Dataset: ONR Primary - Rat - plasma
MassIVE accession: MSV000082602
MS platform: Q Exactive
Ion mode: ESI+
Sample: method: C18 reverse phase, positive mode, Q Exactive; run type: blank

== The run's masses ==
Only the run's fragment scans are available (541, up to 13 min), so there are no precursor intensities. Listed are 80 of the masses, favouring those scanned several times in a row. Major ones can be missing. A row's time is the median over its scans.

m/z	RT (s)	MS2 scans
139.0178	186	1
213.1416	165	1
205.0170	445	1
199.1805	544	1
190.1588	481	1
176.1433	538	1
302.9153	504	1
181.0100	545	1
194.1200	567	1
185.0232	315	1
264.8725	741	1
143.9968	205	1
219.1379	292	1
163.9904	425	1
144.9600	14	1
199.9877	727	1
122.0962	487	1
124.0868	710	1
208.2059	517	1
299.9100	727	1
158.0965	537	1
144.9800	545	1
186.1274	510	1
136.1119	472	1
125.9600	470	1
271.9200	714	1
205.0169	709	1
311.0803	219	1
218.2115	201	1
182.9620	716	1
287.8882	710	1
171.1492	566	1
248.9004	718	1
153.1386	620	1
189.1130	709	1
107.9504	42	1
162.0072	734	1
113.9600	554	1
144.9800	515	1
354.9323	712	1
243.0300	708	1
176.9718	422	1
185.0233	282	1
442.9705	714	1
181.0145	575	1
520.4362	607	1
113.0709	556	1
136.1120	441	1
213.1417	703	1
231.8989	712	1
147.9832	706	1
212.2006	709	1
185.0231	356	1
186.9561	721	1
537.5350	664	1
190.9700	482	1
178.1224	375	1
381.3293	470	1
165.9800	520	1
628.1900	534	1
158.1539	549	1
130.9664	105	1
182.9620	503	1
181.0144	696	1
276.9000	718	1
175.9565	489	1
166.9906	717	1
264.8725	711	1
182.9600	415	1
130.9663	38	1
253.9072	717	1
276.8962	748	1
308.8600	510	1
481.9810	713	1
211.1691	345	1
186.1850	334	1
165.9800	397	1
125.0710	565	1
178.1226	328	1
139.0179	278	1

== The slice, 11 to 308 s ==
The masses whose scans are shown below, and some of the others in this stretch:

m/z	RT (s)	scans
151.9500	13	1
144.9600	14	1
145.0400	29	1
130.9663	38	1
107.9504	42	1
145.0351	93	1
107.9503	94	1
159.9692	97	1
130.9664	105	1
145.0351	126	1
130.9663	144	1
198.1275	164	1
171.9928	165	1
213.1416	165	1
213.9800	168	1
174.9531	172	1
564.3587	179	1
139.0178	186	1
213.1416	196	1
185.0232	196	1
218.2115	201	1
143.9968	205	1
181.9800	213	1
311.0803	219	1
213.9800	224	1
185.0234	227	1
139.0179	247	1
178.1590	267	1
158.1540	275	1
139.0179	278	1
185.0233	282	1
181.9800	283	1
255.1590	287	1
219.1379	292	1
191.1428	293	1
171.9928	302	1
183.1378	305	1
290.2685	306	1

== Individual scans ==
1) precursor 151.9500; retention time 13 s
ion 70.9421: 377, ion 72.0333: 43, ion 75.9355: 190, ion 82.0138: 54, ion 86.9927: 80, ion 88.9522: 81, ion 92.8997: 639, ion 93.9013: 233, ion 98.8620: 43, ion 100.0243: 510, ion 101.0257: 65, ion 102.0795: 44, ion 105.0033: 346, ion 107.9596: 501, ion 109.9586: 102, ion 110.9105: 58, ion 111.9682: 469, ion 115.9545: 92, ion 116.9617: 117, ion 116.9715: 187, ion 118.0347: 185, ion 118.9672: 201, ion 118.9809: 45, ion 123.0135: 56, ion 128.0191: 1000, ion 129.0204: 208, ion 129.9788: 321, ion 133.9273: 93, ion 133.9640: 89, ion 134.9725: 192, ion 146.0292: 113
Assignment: Likely inorganic or metal-containing ion. (p = 0.80)

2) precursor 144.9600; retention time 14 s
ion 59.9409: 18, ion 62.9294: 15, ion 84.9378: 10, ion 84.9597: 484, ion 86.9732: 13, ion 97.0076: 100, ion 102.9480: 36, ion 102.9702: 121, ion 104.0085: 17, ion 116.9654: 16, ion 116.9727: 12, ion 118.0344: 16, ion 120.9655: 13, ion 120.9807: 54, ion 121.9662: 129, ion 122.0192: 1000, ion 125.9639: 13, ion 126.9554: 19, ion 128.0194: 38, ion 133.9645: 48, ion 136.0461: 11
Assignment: Likely inorganic or metal-containing ion. (p = 0.80)

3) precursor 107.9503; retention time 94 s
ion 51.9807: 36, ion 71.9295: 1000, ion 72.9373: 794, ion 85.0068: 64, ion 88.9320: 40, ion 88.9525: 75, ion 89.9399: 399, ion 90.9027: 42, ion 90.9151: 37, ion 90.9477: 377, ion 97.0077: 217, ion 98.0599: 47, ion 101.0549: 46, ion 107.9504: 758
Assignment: Likely inorganic or metal-containing ion. (p = 0.80)

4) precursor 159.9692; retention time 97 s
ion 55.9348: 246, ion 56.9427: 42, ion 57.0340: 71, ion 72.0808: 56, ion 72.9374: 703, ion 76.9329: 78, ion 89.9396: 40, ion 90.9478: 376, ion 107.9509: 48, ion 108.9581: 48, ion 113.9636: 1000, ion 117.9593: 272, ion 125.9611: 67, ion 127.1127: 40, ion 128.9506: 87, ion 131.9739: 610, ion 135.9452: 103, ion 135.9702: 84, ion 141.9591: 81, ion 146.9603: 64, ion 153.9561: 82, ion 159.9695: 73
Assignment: Likely inorganic or metal-containing ion. (p = 0.80)

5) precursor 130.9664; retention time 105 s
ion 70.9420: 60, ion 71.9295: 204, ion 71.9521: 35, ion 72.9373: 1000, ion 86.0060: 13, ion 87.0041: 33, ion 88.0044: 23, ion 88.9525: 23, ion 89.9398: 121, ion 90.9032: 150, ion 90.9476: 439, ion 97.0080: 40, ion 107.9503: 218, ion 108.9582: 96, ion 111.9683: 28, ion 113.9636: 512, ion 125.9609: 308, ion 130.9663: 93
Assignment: Likely inorganic or metal-containing ion. (p = 0.80)

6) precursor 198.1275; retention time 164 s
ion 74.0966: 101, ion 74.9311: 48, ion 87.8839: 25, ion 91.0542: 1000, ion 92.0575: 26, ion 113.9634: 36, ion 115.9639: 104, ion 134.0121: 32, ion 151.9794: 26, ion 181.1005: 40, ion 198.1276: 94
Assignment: Ion formula C14H16N+; adduct and structure open. (p = 1.00) Class: Benzene and substituted derivatives.

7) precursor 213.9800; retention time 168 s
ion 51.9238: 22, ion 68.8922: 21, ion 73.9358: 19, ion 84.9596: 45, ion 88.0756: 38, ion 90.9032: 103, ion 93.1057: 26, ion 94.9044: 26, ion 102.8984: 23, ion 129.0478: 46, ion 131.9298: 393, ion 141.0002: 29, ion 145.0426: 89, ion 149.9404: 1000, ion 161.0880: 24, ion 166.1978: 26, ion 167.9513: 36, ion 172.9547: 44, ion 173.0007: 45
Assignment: Likely inorganic or metal-containing ion. (p = 0.80)

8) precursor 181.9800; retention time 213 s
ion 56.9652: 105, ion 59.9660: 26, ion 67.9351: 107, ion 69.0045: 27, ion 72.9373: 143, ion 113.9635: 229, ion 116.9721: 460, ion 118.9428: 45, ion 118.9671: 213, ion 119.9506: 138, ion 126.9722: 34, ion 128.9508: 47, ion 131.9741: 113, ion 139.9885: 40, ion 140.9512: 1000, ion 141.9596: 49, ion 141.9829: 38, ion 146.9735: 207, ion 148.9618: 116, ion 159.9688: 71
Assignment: Likely inorganic or metal-containing ion. (p = 0.80)

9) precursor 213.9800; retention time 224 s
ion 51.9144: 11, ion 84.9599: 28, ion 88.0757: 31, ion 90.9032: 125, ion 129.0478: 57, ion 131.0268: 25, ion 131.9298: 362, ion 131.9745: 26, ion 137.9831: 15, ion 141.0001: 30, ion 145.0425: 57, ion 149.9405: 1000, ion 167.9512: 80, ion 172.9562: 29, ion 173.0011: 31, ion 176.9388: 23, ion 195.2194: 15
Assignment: Likely inorganic or metal-containing ion. (p = 0.80)

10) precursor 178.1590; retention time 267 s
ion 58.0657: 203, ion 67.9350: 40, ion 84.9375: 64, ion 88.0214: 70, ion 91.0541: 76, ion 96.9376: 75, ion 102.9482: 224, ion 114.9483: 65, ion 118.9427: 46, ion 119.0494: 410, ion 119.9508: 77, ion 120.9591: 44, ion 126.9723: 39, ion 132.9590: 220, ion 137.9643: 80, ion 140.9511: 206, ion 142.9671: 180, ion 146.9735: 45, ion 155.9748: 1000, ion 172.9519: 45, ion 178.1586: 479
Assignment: Ion formula probably C12H20N+. This spectrum alone may not be enough to confirm it. Some main peaks are unassigned, so the spectrum may be mixed.

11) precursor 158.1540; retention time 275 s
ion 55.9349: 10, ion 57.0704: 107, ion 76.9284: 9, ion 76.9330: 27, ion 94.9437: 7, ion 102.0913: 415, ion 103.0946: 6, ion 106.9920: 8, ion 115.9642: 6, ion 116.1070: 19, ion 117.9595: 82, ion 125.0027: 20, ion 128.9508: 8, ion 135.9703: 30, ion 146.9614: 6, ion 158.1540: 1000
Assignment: Losses from the precursor: C4H8 to 102.0913. Ion C9H20NO+, likely [M+H]+ of C9H19NO; structure open. This scan alone may not settle the call. (p = 0.87)

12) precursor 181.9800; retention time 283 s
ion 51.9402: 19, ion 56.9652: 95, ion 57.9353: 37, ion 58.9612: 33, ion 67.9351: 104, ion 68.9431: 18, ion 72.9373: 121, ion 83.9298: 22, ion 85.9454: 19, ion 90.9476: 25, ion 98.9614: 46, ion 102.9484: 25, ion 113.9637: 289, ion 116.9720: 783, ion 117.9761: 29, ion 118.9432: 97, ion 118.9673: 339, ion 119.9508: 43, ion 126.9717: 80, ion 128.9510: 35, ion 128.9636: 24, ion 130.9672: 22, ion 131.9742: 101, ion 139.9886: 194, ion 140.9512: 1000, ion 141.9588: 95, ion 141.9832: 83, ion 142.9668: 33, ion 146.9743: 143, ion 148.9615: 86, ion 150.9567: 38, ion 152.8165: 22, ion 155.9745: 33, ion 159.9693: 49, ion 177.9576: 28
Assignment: Likely inorganic or metal-containing ion. (p = 0.80)

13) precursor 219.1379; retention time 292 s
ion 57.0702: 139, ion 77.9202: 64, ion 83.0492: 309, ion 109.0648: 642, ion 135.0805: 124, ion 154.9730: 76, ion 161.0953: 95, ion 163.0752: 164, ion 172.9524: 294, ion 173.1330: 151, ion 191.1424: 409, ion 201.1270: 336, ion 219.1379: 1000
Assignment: Ion formula C14H19O2+; adduct and structure open. (p = 1.00)

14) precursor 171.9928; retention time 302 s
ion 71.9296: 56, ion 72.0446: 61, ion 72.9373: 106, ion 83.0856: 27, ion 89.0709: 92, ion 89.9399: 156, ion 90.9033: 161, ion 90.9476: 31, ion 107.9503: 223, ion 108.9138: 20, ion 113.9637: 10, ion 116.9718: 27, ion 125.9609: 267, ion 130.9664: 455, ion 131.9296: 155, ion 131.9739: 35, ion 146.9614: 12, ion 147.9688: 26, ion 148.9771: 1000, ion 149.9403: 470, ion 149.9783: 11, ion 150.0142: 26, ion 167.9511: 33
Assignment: Likely inorganic or metal-containing ion. (p = 0.80)

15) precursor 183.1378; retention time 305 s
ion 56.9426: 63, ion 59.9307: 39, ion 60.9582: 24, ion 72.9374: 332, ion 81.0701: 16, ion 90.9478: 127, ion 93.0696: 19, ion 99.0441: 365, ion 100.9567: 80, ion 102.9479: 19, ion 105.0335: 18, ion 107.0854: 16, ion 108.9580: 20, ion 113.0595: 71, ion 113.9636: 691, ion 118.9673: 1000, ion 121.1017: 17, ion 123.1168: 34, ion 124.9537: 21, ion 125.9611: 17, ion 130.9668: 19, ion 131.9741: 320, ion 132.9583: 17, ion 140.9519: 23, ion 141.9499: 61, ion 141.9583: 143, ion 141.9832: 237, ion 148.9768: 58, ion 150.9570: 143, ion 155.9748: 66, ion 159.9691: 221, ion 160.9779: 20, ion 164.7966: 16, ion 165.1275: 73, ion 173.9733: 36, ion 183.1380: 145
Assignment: Ion C11H19O2+, likely [M+H]+ of C11H18O2; structure open. Some main peaks are unassigned, so the spectrum may be mixed.

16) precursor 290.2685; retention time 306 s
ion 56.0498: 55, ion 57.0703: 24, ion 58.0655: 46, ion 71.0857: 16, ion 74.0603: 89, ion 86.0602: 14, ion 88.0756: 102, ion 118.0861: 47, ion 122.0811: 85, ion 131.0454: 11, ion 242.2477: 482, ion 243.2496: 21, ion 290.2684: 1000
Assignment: Ion formula C16H36NO3+; adduct and structure open. (p = 0.99) Class: Organonitrogen compounds.

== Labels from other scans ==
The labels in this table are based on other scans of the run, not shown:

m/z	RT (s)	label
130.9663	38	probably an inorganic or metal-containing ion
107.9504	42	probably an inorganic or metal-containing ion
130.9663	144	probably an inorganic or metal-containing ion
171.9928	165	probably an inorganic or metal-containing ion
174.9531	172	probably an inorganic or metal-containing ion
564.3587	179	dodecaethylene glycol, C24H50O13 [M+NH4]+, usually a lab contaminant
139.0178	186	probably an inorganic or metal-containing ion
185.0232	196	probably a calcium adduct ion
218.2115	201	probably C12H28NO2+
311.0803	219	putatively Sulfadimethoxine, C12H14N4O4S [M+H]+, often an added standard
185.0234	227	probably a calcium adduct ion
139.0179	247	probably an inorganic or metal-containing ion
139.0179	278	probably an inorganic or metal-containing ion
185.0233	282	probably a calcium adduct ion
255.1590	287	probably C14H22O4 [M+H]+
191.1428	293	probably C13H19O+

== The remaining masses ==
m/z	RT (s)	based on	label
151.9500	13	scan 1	probably an inorganic or metal-containing ion
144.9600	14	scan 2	probably an inorganic or metal-containing ion
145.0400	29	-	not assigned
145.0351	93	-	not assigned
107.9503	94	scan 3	probably an inorganic or metal-containing ion
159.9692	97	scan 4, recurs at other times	probably an inorganic or metal-containing ion (perhaps background, or a peak's tail)
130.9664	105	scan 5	probably an inorganic or metal-containing ion
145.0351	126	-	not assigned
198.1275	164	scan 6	C14H16N+
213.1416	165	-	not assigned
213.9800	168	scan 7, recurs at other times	probably an inorganic or metal-containing ion (perhaps background, or a peak's tail)
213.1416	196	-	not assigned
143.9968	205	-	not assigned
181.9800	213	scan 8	probably an inorganic or metal-containing ion
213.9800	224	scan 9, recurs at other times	probably an inorganic or metal-containing ion (perhaps background, or a peak's tail)
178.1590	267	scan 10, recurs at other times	tentatively C12H20N+ (the spectrum may be mixed) (perhaps background, or a peak's tail)
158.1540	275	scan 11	probably C9H19NO [M+H]+
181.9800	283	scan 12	probably an inorganic or metal-containing ion
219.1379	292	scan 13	C14H19O2+
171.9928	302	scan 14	probably an inorganic or metal-containing ion
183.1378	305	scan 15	probably C11H18O2 [M+H]+ (the spectrum may be mixed)
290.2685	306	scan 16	C16H36NO3+